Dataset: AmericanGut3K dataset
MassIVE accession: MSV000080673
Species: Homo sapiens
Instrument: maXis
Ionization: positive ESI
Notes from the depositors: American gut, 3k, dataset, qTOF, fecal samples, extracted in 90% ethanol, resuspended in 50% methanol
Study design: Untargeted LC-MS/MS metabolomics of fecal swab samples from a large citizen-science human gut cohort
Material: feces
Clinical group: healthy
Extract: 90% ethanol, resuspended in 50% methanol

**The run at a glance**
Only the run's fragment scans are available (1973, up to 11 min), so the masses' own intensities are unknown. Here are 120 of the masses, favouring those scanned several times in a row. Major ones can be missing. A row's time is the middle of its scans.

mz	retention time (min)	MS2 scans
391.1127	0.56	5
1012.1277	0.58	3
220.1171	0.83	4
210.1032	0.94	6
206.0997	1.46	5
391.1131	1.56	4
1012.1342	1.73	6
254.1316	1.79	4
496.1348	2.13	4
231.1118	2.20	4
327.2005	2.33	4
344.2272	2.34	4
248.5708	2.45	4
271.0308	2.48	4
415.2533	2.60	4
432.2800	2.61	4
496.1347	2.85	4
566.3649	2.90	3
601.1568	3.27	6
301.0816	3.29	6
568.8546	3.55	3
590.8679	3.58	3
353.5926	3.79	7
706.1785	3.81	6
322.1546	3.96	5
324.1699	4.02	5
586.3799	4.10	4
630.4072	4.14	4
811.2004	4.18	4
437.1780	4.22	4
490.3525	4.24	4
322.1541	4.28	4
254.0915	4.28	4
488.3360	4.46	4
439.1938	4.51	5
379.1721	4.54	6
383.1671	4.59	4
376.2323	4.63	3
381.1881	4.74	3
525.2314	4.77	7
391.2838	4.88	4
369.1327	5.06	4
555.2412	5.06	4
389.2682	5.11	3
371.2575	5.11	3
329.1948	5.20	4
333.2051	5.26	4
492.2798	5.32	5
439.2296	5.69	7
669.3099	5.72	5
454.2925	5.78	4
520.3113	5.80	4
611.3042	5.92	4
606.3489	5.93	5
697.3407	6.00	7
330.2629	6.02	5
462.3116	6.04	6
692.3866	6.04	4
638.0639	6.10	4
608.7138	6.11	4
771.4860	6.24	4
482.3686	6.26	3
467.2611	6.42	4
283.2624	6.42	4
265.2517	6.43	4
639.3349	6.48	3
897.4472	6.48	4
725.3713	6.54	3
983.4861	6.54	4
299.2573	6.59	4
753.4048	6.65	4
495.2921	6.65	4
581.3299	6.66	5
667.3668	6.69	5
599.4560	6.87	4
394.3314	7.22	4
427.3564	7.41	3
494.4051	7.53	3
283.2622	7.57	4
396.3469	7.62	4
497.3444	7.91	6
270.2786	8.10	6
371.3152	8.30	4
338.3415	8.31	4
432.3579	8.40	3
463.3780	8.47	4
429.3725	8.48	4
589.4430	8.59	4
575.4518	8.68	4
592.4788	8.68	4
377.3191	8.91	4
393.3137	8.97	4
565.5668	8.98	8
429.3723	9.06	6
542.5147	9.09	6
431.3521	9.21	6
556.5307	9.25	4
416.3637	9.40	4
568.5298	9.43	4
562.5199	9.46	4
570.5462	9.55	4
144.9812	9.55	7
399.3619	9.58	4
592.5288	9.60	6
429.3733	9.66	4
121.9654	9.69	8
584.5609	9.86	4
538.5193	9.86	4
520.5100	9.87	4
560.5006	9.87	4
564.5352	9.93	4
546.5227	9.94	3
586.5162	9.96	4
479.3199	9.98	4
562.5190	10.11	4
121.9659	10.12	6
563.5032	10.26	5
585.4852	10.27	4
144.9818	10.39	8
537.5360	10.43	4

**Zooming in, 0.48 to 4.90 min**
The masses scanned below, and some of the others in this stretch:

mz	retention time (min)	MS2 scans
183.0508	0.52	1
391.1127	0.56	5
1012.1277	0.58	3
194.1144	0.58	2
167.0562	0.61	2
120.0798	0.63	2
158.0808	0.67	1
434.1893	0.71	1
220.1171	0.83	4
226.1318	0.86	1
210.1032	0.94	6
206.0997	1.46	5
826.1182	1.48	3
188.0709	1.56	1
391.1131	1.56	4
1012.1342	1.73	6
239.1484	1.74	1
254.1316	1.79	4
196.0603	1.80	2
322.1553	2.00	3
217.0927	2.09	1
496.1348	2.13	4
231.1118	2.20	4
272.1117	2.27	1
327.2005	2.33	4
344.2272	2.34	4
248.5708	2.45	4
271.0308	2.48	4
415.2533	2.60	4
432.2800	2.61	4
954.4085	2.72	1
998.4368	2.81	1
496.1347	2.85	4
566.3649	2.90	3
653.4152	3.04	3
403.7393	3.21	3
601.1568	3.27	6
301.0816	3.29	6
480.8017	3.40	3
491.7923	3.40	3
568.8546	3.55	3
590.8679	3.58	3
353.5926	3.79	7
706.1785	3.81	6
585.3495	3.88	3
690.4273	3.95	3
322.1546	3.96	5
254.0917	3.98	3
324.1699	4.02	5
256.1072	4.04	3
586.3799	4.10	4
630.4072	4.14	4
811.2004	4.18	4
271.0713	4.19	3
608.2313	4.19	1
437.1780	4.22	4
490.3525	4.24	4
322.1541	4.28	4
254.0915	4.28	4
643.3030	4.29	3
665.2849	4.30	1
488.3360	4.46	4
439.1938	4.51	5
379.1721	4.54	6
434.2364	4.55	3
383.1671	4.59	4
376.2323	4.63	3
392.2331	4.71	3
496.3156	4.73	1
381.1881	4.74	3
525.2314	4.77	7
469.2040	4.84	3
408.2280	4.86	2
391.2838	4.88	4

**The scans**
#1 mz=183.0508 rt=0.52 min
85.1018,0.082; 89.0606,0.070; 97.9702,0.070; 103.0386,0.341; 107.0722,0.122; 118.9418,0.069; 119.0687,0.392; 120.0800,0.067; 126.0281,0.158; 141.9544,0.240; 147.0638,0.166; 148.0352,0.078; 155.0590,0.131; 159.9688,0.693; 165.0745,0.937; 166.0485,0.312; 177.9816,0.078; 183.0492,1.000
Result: Ion formula probably C6H7N4O3+. This scan alone may not settle the call. Some main peaks are unassigned, so the spectrum may be mixed.

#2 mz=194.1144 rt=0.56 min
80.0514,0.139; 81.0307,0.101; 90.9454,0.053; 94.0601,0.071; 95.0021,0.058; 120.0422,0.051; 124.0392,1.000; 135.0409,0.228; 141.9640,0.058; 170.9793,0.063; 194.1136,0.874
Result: Precursor loses C3H9N to 135.0409.

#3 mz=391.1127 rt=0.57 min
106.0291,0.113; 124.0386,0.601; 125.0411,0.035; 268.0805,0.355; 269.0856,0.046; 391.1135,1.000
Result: [M+H]+ of C18H18N2O8; a weak lead is O=C(OC1C(O)C(O)C(OC(=O)c2cccnc2)C(O)C1O)c1cccnc1 or something close to it. Estimated probability 0.51.
Possible structures for C18H18N2O8 [M+H]+ (probability):
O=C(OC1C(O)C(O)C(OC(=O)c2cccnc2)C(O)C1O)c1cccnc1: 0.11
O=C(OCC1OC(OC(=O)c2cccnc2)C(O)C(O)C1O)c1cccnc1 (in silico): 0.05
none of these: 0.84
Assigned peaks:
391.1135 C18H19N2O8+ precursor
268.0805 C12H14NO6+
124.0386 C6H6NO2+
106.0291 C6H4NO+

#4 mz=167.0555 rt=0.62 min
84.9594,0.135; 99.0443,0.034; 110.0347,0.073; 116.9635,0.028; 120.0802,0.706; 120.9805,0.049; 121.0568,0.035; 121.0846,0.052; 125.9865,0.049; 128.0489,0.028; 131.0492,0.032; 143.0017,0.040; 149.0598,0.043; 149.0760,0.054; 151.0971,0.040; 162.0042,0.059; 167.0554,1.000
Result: Ion formula probably C6H7N4O2+. This scan alone may not settle the call.

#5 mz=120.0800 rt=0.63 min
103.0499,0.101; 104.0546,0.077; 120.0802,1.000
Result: Ion formula probably C8H10N+. Possibly formed in the source.

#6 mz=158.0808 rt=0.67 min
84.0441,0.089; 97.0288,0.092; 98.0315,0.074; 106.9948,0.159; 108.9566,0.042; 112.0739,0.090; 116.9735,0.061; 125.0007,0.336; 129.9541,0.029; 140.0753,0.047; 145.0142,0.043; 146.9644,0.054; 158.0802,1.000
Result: C7H12NO3+; most likely C7H11NO3 as [M+H]+. No structure assigned.

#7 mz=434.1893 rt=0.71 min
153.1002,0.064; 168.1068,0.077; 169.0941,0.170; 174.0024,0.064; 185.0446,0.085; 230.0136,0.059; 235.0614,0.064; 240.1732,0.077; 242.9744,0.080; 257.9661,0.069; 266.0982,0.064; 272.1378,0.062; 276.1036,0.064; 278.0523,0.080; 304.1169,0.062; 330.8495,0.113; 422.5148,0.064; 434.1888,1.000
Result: Ion formula probably C25H28N3O2S+. This scan alone may not settle the call.

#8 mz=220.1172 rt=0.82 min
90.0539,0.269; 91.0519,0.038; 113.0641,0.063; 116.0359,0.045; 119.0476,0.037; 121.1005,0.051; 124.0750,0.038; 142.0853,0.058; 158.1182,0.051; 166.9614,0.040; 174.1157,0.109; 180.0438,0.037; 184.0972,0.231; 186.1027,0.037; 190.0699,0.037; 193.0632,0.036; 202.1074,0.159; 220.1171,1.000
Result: C9H18NO5+; most likely C9H17NO5 as [M+H]+. No structure assigned. Estimated probability 0.86.
Possible structures for C9H17NO5 [M+H]+ (probability):
pantothenic acid, CC(C)(CO)C(O)C(=O)NCCC(=O)O: 0.35
2-[(2,4-dihydroxy-3,3-dimethylbutanoyl)amino]propanoic acid, CC(NC(=O)C(O)C(C)(C)CO)C(=O)O: 0.04
none of these: 0.61
Assigned peaks:
220.1171 C9H18NO5+ precursor
202.1074 C9H16NO4+ loss of H2O
190.0699 C7H12NO5+ loss of C2H6
184.0972 C9H14NO3+ loss of 2 H2O
142.0853 C7H12NO2+ loss of C2H6O3
124.0750 C7H10NO+
119.0476 C8H7O+
90.0539 C3H8NO2+

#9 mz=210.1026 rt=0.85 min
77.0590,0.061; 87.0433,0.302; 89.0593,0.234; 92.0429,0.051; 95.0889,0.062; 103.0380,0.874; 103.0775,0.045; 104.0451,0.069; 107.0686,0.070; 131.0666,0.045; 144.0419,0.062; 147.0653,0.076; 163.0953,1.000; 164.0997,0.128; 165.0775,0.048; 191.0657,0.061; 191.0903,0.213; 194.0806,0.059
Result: No annotation.

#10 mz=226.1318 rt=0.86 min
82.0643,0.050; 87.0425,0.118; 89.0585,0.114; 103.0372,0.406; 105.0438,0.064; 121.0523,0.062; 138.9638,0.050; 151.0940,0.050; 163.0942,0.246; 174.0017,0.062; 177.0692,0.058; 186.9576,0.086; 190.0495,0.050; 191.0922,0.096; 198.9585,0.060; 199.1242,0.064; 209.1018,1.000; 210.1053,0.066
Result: Fragments with one fitting formula: 105.0438 C6H5N2+, 89.0585 C4H9O2+.

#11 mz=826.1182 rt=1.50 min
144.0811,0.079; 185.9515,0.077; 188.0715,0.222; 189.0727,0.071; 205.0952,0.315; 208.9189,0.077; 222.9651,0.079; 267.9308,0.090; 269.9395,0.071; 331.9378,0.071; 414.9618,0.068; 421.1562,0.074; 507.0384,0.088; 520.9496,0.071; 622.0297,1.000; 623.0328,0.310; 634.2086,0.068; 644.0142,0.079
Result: Fragments with one fitting formula: 144.0811 C10H10N+.

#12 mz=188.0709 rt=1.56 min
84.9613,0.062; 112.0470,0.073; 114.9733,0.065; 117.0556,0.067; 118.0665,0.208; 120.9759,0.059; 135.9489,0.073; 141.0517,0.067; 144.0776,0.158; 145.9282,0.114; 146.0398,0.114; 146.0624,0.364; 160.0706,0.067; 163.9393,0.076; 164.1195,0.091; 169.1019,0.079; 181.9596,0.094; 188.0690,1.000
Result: Ion formula probably C11H10NO2+.

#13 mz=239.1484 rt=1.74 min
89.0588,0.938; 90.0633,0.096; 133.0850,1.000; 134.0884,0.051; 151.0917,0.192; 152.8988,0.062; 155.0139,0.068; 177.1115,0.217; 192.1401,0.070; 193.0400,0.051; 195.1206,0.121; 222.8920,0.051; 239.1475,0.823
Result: Likely pentaethylene glycol, OCCOCCOCCOCCOCCO (C10H22O6, [M+H]+). Estimated probability 0.73. Likely class: Organooxygen compounds.
Possible structures for C10H22O6 [M+H]+ (probability):
pentaethylene glycol, OCCOCCOCCOCCOCCO: 0.73
none of these: 0.27
Assigned peaks:
239.1475 C10H23O6+ precursor
195.1206 C8H19O5+ loss of C2H4O
177.1115 C8H17O4+ loss of C2H6O2
133.0850 C6H13O3+
89.0588 C4H9O2+

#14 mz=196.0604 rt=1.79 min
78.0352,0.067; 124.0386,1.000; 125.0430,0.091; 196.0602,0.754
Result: C9H10NO4+; most likely C9H9NO4 as [M+H]+. No structure assigned. This scan alone may not settle the call. Estimated probability 0.76.
Assigned peaks:
196.0602 C9H10NO4+ precursor
124.0386 C6H6NO2+ loss of C3H4O2

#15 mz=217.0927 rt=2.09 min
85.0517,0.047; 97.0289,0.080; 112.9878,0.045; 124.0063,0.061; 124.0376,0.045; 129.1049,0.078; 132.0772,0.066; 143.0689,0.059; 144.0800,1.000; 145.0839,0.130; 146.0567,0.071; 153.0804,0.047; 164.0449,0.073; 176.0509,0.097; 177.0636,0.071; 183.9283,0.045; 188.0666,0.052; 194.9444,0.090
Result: Fragments with one fitting formula: 144.0800 C10H10N+.

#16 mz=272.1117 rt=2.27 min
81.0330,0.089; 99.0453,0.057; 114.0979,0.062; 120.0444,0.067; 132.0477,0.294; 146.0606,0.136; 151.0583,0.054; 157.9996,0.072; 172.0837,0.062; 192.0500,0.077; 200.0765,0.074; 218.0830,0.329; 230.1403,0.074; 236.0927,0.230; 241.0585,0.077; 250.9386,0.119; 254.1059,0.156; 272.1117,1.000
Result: Ion formula probably C12H18NO6+.

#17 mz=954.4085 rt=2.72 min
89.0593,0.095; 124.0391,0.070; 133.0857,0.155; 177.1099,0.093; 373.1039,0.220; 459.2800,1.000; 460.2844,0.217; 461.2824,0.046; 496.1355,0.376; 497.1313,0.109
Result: Fragments with one fitting formula: 133.0857 C6H13O3+, 89.0593 C4H9O2+.

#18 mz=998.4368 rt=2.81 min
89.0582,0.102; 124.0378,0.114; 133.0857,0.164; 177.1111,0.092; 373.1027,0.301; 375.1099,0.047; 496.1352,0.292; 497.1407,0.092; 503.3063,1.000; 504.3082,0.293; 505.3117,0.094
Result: Fragments with one fitting formula: 133.0857 C6H13O3+, 89.0582 C4H9O2+.

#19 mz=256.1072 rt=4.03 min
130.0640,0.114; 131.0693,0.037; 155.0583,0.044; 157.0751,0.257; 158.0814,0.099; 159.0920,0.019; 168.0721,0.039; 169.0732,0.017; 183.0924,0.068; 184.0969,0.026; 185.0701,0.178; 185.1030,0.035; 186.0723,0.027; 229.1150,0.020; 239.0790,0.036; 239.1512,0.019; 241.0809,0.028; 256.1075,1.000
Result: Precursor loses NH3 to 239.0790. Candidate ion formulas, none certain: C14H14N3O2+, score 0.96. The first would be C14H13N3O2 as [M+H]+. If C14H14N3O2+: fragment formulas: 239.0790 C14H11N2O2+, 185.0701 C11H9N2O+, 159.0920 C10H11N2+, 157.0751 C10H9N2+, 130.0640 C9H8N+.

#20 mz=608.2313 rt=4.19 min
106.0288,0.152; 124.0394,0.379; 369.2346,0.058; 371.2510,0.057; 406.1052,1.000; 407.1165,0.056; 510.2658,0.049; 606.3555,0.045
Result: Ion formula probably C29H38NO13+. Some main peaks are unassigned, so the spectrum may be mixed.

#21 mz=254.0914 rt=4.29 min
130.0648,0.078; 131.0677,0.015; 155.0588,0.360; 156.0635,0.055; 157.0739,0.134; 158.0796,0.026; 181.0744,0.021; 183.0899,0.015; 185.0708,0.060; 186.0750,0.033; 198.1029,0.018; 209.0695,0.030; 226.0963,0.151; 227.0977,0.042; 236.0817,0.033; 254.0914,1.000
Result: C14H12N3O2+; most likely C14H11N3O2 as [M+H]+. No structure assigned. Estimated probability 0.89.
Possible structures for C14H11N3O2 [M+H]+ (probability):
Cc1nc(O)c(C=C2C=Nc3ccccc32)[nH]c1=O (in silico): 0.23
none of these: 0.77
Assigned peaks:
254.0914 C14H12N3O2+ precursor
236.0817 C14H10N3O+ loss of H2O
226.0963 C13H12N3O+ loss of CO
209.0695 C13H9N2O+ loss of CH3NO
198.1029 C12H12N3+ loss of C2O2
185.0708 C11H9N2O+ loss of C3H3NO
183.0899 C12H11N2+ loss of C2HNO2
181.0744 C12H9N2+ loss of C2H3NO2
155.0588 C10H7N2+ loss of C4H5NO2
130.0648 C9H8N+

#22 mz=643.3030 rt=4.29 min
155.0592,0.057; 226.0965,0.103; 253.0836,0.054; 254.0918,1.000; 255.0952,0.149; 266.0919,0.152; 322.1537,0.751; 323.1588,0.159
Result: C38H39N6O4+; most likely C19H19N3O2 as [2M+H]+. No structure assigned. Another ion of the same compound would help confirm this. Estimated probability 0.75.
Assigned peaks:
322.1537 C19H20N3O2+
266.0919 C15H12N3O2+
254.0918 C14H12N3O2+
226.0965 C13H12N3O+
155.0592 C10H7N2+

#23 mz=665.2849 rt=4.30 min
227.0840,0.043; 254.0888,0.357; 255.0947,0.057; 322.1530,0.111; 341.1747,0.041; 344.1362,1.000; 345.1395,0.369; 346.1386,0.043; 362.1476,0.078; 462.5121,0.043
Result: Comes out with scan 22, and the two masses fit one molecule, C19H19N3O2, as [2M+H]+ there and [2M+Na]+ here. Tentatively C=CC(C)(C)c1[nH]c2ccccc2c1C=c1nc(O)c(=C)[nH]c1=O (C19H19N3O2, [2M+Na]+). Another ion of the same compound would help confirm this. Estimated probability 0.64.

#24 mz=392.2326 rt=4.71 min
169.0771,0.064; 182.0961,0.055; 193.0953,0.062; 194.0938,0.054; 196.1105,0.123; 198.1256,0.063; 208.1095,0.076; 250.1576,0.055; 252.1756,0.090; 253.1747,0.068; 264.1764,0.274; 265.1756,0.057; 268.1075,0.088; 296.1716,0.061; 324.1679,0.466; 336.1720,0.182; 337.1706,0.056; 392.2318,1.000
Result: Ion formula probably C24H30N3O2+. Estimated probability 0.58.
Possible structures for C24H29N3O2 [M+H]+ (probability):
isoechinulin A, C=CC(C)(C)c1[nH]c2ccc(CC=C(C)C)cc2c1C=C1NC(=O)C(C)NC1=O: 0.21
Neoechinulin D, C=CC(C)(C)c1[nH]c2cc(CC=C(C)C)ccc2c1C=C1N=C(O)C(C)N=C1O: 0.06
none of these: 0.73
Assigned peaks:
392.2318 C24H30N3O2+ precursor
324.1679 C19H22N3O2+ loss of C5H8
268.1075 C15H14N3O2+
265.1756 C14H23N3O2+•
250.1576 C18H20N+
208.1095 C15H14N+
198.1256 C14H16N+
196.1105 C14H14N+
193.0953 C10H13N2O2+
182.0961 C13H12N+

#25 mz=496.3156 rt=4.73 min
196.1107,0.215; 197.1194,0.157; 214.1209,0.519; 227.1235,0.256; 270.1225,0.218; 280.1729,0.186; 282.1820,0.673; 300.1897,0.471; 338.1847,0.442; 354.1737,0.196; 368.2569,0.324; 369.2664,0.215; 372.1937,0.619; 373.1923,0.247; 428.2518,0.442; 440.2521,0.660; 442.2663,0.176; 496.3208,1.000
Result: Precursor loses C4H8 to 440.2521, C5H8 to 428.2518.

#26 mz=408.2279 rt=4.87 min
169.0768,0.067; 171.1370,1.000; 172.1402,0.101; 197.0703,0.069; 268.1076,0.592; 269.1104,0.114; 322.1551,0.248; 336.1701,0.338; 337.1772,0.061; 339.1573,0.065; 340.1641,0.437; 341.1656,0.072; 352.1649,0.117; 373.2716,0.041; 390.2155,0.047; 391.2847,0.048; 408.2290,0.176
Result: C24H30N3O3+; most likely C24H29N3O3 as [M+H]+. No structure assigned. This scan alone may not settle the call. Estimated probability 0.92.
Assigned peaks:
408.2290 C24H30N3O3+ precursor
390.2155 C24H28N3O2+ loss of H2O
352.1649 C20H22N3O3+ loss of C4H8
340.1641 C19H22N3O3+ loss of C5H8
337.1772 C22H25O3+ loss of C2H5N3
268.1076 C15H14N3O2+
197.0703 C12H9N2O+
171.1370 C10H19O2+

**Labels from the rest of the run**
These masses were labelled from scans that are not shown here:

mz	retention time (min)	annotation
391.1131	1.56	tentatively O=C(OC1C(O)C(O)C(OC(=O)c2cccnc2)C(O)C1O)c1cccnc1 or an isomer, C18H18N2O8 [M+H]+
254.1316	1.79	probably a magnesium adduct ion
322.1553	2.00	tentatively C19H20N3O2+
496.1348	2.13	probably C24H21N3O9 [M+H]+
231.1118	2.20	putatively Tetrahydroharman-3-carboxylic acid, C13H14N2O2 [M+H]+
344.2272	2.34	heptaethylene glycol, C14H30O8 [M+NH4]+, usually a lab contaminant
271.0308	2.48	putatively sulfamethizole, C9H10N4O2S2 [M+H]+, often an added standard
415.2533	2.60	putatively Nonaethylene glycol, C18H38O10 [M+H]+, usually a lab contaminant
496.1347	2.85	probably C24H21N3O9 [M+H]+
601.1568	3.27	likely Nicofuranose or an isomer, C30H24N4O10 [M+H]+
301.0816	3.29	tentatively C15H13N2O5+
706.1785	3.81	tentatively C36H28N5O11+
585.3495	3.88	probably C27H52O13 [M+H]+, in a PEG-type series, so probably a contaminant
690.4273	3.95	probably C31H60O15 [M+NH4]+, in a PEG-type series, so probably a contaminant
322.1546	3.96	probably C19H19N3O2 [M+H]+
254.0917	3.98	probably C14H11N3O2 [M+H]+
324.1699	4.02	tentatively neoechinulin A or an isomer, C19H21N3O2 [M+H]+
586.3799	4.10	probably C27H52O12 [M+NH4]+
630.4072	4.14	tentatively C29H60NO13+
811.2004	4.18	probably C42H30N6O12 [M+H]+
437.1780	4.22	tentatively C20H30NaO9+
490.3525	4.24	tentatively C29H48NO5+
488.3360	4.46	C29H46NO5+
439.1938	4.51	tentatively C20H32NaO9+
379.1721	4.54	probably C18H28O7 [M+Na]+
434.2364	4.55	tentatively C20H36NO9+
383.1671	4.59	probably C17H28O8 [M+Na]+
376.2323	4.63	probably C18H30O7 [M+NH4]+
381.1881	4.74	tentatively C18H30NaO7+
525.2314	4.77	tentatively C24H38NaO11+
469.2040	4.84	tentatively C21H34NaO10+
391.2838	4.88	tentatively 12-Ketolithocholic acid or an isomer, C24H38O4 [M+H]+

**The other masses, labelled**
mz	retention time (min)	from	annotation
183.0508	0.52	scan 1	tentatively C6H7N4O3+ (the spectrum may be mixed)
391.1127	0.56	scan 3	tentatively O=C(OC1C(O)C(O)C(OC(=O)c2cccnc2)C(O)C1O)c1cccnc1 or an isomer, C18H18N2O8 [M+H]+
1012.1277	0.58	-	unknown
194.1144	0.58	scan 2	unknown
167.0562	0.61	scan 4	tentatively C6H7N4O2+
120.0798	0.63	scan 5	tentatively C8H10N+
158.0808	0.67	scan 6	probably C7H11NO3 [M+H]+
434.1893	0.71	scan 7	tentatively C25H28N3O2S+
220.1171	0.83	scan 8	probably C9H17NO5 [M+H]+
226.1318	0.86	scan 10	unknown
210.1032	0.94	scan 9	unknown
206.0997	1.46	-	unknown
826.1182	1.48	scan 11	unknown
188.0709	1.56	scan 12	tentatively C11H10NO2+
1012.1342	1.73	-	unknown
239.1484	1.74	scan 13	likely pentaethylene glycol, C10H22O6 [M+H]+, usually a lab contaminant
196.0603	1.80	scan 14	probably C9H9NO4 [M+H]+
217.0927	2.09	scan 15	unknown
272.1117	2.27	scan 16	tentatively C12H18NO6+
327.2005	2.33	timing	probably [M+H]+ of the molecule that gives 344.2272 (heptaethylene glycol), usually a lab contaminant
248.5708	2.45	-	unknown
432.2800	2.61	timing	probably [M+NH4]+ of the molecule that gives 415.2533 (putatively Nonaethylene glycol), usually a lab contaminant
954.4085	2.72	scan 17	unknown
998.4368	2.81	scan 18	unknown
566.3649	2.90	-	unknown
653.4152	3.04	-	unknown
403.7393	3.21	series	probably a PEG-type polymer or detergent, one of a series 44.026 Da apart in neutral mass
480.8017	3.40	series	probably a PEG-type polymer or detergent, one of a series 44.026 Da apart in neutral mass
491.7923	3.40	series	probably a PEG-type polymer or detergent, one of a series 44.026 Da apart in neutral mass
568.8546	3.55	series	probably a PEG-type polymer or detergent, one of a series 44.026 Da apart in neutral mass
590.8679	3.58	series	probably a PEG-type polymer or detergent, one of a series 44.026 Da apart in neutral mass
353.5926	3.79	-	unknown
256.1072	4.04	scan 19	unknown
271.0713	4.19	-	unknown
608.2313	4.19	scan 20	tentatively C29H38NO13+ (the spectrum may be mixed)
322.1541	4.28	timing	probably [M+H]+ of the molecule that gives 665.2849 (C19H19N3O2)
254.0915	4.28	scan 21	probably C14H11N3O2 [M+H]+
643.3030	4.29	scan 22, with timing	probably [2M+H]+ of the molecule that gives 665.2849 (C19H19N3O2)
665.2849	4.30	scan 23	tentatively C=CC(C)(C)c1[nH]c2ccccc2c1C=c1nc(O)c(=C)[nH]c1=O, C19H19N3O2 [2M+Na]+
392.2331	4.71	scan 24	tentatively C24H30N3O2+
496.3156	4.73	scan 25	unknown
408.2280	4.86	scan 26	probably C24H29N3O3 [M+H]+

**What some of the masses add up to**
- At 2.34 min, 2 masses probably come from one molecule, heptaethylene glycol (C14H30O8), usually a lab contaminant: 344.2272 [M+NH4]+ and 327.2005 [M+H]+.
- At 2.60 min, 2 masses probably come from one molecule, putatively Nonaethylene glycol (C18H38O10), usually a lab contaminant: 415.2533 [M+H]+ and 432.2800 [M+NH4]+.
- At 4.30 min, 3 masses probably come from one molecule, tentatively C=CC(C)(C)c1[nH]c2ccccc2c1C=c1nc(O)c(=C)[nH]c1=O (C19H19N3O2): 665.2849 [2M+Na]+, 322.1541 [M+H]+ and 643.3030 [2M+H]+.